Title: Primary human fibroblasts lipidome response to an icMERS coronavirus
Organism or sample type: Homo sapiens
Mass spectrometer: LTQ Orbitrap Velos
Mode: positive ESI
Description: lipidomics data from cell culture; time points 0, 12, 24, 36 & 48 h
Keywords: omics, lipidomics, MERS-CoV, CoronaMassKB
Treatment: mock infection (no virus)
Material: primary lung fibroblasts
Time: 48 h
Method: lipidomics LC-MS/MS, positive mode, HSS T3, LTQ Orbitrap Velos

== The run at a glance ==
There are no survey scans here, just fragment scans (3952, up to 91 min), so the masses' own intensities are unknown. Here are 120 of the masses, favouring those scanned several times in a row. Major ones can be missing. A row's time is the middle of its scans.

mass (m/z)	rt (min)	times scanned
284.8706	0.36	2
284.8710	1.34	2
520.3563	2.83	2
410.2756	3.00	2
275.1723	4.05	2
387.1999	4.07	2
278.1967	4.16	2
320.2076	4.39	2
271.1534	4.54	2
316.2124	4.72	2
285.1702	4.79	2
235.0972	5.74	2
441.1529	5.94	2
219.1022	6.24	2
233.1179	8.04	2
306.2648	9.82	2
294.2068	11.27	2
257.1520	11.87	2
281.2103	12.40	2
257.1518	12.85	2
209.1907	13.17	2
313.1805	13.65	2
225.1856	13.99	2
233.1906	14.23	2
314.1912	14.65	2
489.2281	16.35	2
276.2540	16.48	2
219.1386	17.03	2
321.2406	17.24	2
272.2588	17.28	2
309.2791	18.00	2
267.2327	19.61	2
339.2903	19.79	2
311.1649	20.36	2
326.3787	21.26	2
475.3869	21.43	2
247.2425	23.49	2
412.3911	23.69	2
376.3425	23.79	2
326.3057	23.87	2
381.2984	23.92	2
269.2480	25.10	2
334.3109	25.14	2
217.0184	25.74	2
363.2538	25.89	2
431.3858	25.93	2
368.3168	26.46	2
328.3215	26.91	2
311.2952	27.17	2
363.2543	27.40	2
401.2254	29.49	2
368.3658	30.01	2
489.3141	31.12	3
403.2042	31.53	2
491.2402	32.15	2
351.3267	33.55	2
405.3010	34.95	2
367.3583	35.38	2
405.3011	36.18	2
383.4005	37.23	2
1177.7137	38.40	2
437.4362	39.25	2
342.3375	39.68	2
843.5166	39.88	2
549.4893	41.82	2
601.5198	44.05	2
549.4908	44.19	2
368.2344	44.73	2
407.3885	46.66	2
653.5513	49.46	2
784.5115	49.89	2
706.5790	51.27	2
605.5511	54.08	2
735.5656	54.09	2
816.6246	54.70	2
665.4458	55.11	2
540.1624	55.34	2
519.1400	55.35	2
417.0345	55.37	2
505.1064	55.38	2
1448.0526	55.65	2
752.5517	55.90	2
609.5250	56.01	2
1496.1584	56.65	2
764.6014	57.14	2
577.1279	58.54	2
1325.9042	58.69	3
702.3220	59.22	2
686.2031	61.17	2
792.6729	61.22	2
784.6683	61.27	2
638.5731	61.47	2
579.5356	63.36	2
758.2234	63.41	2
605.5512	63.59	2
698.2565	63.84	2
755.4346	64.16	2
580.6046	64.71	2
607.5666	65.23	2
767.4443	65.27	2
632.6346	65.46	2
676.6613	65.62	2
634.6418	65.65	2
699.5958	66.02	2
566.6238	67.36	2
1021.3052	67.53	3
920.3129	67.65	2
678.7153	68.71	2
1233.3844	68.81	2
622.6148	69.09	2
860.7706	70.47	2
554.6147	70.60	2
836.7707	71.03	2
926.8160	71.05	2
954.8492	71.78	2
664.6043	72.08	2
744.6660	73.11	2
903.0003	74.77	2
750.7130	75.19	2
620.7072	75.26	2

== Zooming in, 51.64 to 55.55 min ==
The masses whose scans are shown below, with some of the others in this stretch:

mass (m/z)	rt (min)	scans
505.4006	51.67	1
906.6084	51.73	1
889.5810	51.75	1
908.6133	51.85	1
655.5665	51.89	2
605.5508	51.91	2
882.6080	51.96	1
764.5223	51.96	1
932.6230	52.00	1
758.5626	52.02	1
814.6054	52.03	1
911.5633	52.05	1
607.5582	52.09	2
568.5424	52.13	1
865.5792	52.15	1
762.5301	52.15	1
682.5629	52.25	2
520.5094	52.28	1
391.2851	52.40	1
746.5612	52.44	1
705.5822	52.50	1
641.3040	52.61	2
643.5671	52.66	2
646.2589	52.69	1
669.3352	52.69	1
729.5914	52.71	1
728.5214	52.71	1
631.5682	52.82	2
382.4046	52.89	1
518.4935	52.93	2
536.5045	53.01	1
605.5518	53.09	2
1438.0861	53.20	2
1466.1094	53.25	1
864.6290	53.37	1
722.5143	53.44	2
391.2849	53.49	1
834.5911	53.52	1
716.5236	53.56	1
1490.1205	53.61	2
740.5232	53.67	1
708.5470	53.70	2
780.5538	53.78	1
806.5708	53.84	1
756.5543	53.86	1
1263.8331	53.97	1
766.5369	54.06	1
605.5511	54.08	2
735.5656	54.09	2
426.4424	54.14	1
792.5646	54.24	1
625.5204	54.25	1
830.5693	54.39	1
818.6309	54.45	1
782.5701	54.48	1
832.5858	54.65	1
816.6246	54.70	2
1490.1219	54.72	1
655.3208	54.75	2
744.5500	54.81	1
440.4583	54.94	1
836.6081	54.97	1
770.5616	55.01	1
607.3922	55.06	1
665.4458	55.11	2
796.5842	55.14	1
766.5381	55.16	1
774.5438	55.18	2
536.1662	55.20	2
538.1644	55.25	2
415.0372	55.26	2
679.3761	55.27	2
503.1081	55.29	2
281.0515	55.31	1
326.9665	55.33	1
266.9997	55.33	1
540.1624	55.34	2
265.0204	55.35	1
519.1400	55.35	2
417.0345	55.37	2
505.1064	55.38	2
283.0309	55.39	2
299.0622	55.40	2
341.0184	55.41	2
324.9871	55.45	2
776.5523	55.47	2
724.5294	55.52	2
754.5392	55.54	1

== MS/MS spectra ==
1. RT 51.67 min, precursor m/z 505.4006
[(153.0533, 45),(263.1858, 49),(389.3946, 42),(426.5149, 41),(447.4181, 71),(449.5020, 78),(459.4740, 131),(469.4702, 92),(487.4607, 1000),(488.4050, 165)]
Tentative composition C30H53N2O4+. A better scan would help confirm this. Some main peaks are unassigned, so the spectrum may be mixed.

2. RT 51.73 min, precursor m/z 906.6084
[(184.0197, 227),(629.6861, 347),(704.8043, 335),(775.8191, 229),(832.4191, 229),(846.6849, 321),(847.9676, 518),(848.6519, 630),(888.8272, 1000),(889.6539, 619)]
Tentative composition C47H89NO13P+. This ion alone may not settle the call. Some main peaks are unassigned, so the spectrum may be mixed.

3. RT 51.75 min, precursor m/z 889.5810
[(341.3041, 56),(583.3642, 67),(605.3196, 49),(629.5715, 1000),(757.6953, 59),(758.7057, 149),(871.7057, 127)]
Likely the lipid PI 38:3 (C47H85O13P, [M+H]+). This ion alone may not settle the call.
Assigned peaks:
  629.5715 C38H77O6+
  583.3642 C28H56O10P+
  341.3041 C21H41O3+

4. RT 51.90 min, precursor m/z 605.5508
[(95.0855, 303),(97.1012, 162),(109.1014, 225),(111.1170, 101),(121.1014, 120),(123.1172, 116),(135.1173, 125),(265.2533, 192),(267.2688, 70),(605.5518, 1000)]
Composition C39H73O4+; not identified further. Class: Glycerolipids.
Assigned peaks:
  605.5518 precursor
  267.2688 C18H35O+
  265.2533 C18H33O+
  135.1173 C10H15+
  123.1172 C9H15+
  121.1014 C9H13+
  111.1170 C8H15+
  109.1014 C8H13+
  97.1012 C7H13+
  95.0855 C7H11+

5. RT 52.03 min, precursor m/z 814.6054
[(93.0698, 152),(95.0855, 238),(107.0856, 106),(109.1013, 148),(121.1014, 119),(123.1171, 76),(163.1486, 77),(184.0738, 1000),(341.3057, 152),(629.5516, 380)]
By mass alone: 163.1486 C12H19+, 123.1171 C9H15+, 121.1014 C9H13+, 109.1013 C8H13+, 107.0856 C8H11+, 95.0855 C7H11+, 93.0698 C7H9+.

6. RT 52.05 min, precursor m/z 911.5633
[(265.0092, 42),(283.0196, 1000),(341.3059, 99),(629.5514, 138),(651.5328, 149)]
Lipid PI 38:3 (C47H85O13P, [M+Na]+); chains and positions are not fixed.
Assigned peaks:
  341.3059 C21H41O3+
  283.0196 C6H13NaO9P+
  265.0092 C6H11NaO8P+

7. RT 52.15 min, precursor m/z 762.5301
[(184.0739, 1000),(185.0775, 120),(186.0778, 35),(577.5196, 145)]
C40H77NO10P+; most likely C40H76NO10P as [M+H]+. No structure assigned. Class: Glycerophospholipids.
Assigned peaks:
  577.5196 C37H69O4+
  184.0739 C5H15NO4P+

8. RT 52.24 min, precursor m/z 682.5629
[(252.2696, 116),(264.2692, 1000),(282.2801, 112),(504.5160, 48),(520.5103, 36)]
A weak lead: HexCer 34:1;O2, C40H77NO8, [M+H-H2O]+.
Assigned peaks:
  504.5160 C34H66NO+
  282.2801 C18H36NO+
  264.2692 C18H34N+
  252.2696 C17H34N+

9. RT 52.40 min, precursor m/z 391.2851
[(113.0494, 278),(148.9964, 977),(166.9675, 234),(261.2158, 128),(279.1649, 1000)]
Tentative composition C24H39O4+. Some main peaks are unassigned, so the spectrum may be mixed.

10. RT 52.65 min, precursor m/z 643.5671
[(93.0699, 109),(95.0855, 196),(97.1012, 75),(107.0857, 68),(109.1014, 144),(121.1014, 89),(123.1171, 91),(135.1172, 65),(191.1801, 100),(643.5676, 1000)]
Tentative composition C42H75O4+.
Assigned peaks:
  643.5676 precursor
  191.1801 C14H23+
  135.1172 C10H15+
  123.1171 C9H15+
  121.1014 C9H13+
  109.1014 C8H13+
  107.0857 C8H11+
  97.1012 C7H13+
  95.0855 C7H11+
  93.0699 C7H9+

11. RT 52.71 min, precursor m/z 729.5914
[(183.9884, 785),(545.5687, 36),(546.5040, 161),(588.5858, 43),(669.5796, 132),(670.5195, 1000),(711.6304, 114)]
Tentative composition C41H82N2O6P+. A better scan would help confirm this.
Assigned peaks:
  670.5195 C38H73NO6P+

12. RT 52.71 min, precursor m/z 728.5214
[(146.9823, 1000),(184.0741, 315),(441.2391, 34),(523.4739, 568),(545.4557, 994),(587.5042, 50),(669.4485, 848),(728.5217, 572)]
Composition C38H76NNaO8P+; not identified further. Class: Glycerophospholipids.
Assigned peaks:
  728.5217 precursor
  669.4485 C35H67NaO8P+
  523.4739 C33H63O4+
  146.9823 C2H5NaO4P+

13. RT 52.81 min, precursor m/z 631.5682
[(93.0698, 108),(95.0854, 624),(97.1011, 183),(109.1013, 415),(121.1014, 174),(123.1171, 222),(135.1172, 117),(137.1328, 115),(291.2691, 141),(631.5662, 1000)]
Tentative composition C41H75O4+.
Assigned peaks:
  631.5662 precursor
  291.2691 C20H35O+
  137.1328 C10H17+
  135.1172 C10H15+
  123.1171 C9H15+
  121.1014 C9H13+
  109.1013 C8H13+
  97.1011 C7H13+
  95.0854 C7H11+
  93.0698 C7H9+

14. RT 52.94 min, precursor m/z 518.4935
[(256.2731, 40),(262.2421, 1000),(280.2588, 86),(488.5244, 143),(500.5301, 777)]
Composition C34H64NO2+; not identified further. A better scan would help confirm this. Some main peaks are unassigned, so the spectrum may be mixed.

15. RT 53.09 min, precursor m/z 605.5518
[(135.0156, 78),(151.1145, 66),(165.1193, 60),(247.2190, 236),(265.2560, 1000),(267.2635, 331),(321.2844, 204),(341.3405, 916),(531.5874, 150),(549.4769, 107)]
Tentative composition C39H73O4+.

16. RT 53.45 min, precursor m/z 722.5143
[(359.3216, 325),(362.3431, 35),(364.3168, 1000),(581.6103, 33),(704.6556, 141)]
Composition C41H73NO7P+; not identified further. A better scan would help confirm this. Some main peaks are unassigned, so the spectrum may be mixed.

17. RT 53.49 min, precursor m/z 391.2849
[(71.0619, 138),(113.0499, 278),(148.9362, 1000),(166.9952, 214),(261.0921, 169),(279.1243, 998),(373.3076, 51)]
Tentative composition C24H39O4+. A better scan would help confirm this. Some main peaks are unassigned, so the spectrum may be mixed.

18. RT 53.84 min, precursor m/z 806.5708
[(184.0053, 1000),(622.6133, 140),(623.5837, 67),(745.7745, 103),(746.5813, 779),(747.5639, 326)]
Tentative composition C46H81NO8P+. A better scan would help confirm this.

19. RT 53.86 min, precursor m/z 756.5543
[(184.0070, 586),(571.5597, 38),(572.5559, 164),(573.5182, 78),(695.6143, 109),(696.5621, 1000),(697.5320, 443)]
Tentative composition C42H79NO8P+. A better scan would help confirm this.

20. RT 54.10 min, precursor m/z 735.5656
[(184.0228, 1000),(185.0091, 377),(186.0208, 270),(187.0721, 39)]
Tentative composition C39H80N2O8P+.

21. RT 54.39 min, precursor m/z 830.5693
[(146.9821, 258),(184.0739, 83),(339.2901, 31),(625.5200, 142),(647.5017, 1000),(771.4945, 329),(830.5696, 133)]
C46H82NNaO8P+; most likely C46H82NO8P as [M+Na]+. No structure assigned. Class: Glycerophospholipids.
Assigned peaks:
  830.5696 precursor
  771.4945 C43H73NaO8P+
  146.9821 C2H5NaO4P+

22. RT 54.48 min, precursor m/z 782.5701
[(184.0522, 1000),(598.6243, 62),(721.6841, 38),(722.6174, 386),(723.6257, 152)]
Likely the lipid PC 36:4 (C44H80NO8P, [M+H]+).

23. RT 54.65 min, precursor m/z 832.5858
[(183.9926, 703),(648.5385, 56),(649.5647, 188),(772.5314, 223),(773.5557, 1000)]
Tentative composition C48H83NO8P+. A better scan would help confirm this.
Assigned peaks:
  772.5314 C45H75NO7P+
  648.5385 C43H70NO3+
  183.9926 C7H5O4P+•

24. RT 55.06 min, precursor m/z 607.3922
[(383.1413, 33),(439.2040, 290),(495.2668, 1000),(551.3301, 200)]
C38H56O4P+; most likely C38H55O4P as [M+H]+. No structure assigned. Class: Organic phosphoric acids and derivatives.
Structure candidates for C38H55O4P [M+H]+, most likely first:
  CC(C)(C)c1ccc(OP(=O)(Oc2ccc(C(C)(C)C)cc2C(C)(C)C)Oc2ccc(C(C)(C)C)cc2C(C)(C)C)cc1 (in silico) (16%)
  (2-tert-butylphenyl) bis(2,4-ditert-butylphenyl) phosphate, CC(C)(C)c1ccc(OP(=O)(Oc2ccccc2C(C)(C)C)Oc2ccc(C(C)(C)C)cc2C(C)(C)C)c(C(C)(C)C)c1 (4%)
  not listed (80%)
Assigned peaks:
  551.3301 C34H48O4P+
  495.2668 C30H40O4P+
  439.2040 C26H32O4P+

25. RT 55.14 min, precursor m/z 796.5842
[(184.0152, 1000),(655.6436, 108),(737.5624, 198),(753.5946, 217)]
Tentative composition C45H83NO8P+.
Assigned peaks:
  184.0152 C7H7NO3P+

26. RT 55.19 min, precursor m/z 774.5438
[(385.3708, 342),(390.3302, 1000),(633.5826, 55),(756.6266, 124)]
Likely the lipid PE 40:6 (C45H78NO8P, [M+H-H2O]+). A better scan would help confirm this.
Assigned peaks:
  385.3708 C27H47N+•

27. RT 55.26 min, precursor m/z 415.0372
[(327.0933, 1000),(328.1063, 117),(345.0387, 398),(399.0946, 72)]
Reads as inorganic or metal-containing ion. A better scan would help confirm this.

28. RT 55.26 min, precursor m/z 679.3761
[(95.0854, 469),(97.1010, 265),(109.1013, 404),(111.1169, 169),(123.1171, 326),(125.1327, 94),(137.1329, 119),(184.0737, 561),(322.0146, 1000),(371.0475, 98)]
Candidate ion formulas, none certain: C42H51N2O6+ 0.13. By mass alone: 137.1329 C10H17+, 125.1327 C9H17+, 123.1171 C9H15+, 111.1169 C8H15+, 109.1013 C8H13+, 97.1010 C7H13+, 95.0854 C7H11+.

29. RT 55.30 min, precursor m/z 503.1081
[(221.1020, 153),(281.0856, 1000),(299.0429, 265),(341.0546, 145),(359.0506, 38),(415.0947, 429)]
Reads as siloxane background ion. A better scan would help confirm this.

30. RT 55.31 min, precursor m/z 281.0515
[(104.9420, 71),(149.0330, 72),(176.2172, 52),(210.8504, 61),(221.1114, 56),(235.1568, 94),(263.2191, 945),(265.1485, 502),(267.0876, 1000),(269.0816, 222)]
Tentative composition C12H14N2O2PS+. This ion alone may not settle the call.

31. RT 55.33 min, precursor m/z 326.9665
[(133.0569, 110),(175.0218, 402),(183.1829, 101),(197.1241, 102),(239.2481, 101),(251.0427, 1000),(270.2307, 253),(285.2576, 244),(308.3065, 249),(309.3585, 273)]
Reads as inorganic or metal-containing ion. A better scan would help confirm this.

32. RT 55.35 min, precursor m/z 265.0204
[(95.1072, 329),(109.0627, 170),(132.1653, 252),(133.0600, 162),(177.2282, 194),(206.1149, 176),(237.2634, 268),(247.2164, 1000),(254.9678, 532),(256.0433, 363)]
Reads as inorganic or metal-containing ion. A better scan would help confirm this.

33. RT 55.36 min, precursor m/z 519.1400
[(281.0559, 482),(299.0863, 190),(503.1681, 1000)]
Reads as siloxane background ion. A better scan would help confirm this.

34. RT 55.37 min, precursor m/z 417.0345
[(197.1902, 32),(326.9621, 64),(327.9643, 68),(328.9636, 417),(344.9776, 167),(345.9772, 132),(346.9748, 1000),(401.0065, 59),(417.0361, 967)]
Reads as inorganic or metal-containing ion.

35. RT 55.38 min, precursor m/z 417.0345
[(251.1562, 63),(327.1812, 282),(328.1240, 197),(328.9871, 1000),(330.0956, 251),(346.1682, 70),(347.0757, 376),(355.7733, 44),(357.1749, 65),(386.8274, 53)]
Reads as inorganic or metal-containing ion. A better scan would help confirm this.

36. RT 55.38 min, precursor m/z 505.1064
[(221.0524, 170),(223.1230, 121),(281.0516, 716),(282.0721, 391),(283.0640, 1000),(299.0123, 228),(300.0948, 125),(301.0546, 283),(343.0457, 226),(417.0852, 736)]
Reads as siloxane background ion. A better scan would help confirm this.

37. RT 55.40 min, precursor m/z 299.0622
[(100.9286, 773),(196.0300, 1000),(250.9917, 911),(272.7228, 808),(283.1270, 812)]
Tentative composition C13H16ClN2O2S+.

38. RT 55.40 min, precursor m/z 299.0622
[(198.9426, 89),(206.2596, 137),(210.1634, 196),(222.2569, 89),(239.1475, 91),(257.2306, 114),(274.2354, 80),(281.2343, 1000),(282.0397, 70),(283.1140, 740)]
Tentative composition C12H16N2O3PS+. A better scan would help confirm this. Some main peaks are unassigned, so the spectrum may be mixed.

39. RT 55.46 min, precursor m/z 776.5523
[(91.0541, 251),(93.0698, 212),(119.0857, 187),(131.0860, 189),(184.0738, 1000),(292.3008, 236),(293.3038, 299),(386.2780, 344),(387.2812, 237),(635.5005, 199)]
By mass alone: 131.0860 C10H11+, 119.0857 C9H11+, 93.0698 C7H9+, 91.0541 C7H7+.

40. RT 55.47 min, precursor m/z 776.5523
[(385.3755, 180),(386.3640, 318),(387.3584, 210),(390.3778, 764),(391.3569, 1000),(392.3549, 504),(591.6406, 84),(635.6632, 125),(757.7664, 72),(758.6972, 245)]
Tentative composition C45H77NO7P+. The selected precursor is its M+2 isotope peak.

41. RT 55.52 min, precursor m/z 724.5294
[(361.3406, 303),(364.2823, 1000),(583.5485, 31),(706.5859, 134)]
Composition C41H75NO7P+; not identified further. A better scan would help confirm this.

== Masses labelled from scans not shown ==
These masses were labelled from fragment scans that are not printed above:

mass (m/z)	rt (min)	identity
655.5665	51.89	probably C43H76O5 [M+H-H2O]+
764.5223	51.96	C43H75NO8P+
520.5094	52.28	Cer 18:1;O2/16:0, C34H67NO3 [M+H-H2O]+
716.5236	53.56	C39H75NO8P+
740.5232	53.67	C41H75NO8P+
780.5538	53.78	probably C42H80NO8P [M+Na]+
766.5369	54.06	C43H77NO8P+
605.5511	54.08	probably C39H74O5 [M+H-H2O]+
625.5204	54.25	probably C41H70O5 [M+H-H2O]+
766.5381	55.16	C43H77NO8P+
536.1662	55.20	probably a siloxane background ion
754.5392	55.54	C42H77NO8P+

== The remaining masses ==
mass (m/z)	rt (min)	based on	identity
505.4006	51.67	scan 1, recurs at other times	tentatively C30H53N2O4+ (the spectrum may be mixed) (perhaps background, or a peak's tail)
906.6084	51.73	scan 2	tentatively C47H89NO13P+ (the spectrum may be mixed)
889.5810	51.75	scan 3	likely PI 38:3, C47H85O13P [M+H]+
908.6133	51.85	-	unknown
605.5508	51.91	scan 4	C39H73O4+
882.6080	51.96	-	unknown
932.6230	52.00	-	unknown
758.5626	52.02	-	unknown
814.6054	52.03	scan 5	unknown
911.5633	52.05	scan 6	PI 38:3, C47H85O13P [M+Na]+
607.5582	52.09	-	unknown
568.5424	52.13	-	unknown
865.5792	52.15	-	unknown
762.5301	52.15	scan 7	probably C40H76NO10P [M+H]+
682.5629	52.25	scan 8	tentatively HexCer 34:1;O2, C40H77NO8 [M+H-H2O]+
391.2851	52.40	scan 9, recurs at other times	tentatively C24H39O4+ (the spectrum may be mixed) (perhaps background, or a peak's tail)
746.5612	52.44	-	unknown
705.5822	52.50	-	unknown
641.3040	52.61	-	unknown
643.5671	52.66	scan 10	tentatively C42H75O4+
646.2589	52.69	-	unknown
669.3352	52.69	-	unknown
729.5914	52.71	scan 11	tentatively C41H82N2O6P+
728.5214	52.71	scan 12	C38H76NNaO8P+
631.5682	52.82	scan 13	tentatively C41H75O4+
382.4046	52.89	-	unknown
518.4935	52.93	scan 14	probably C34H64NO2+ (the spectrum may be mixed)
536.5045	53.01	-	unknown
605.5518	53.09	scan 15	tentatively C39H73O4+
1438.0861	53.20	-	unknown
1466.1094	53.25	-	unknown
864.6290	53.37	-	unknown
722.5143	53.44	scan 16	probably C41H73NO7P+ (the spectrum may be mixed)
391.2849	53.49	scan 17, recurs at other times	tentatively C24H39O4+ (the spectrum may be mixed) (perhaps background, or a peak's tail)
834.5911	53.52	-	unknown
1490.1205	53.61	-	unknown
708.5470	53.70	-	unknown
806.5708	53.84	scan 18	tentatively C46H81NO8P+
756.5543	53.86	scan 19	tentatively C42H79NO8P+
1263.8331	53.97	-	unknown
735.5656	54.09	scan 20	tentatively C39H80N2O8P+
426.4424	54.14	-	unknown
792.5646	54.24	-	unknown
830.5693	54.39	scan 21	probably C46H82NO8P [M+Na]+
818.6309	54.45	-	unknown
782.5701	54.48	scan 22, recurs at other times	likely PC 36:4, C44H80NO8P [M+H]+ (perhaps background, or a peak's tail)
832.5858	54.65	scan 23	tentatively C48H83NO8P+
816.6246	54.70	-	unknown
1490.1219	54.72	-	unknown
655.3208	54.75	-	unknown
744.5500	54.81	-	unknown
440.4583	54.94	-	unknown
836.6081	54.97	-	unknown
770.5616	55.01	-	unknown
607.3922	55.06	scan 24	probably C38H55O4P [M+H]+
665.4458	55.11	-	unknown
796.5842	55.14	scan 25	tentatively C45H83NO8P+
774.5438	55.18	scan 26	likely PE 40:6, C45H78NO8P [M+H-H2O]+
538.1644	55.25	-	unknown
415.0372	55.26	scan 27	probably an inorganic or metal-containing ion
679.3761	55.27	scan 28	unknown
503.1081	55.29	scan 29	probably a siloxane background ion
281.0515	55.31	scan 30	tentatively C12H14N2O2PS+
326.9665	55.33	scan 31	probably an inorganic or metal-containing ion
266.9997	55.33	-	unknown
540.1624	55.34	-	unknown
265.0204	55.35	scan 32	probably an inorganic or metal-containing ion
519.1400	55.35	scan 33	probably a siloxane background ion
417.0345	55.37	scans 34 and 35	probably an inorganic or metal-containing ion
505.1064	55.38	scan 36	probably a siloxane background ion
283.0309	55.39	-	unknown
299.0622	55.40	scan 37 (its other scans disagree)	tentatively C13H16ClN2O2S+
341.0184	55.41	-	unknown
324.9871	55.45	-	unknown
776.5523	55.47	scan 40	perhaps an isotope peak of C45H77NO7P+
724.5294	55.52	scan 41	probably C41H75NO7P+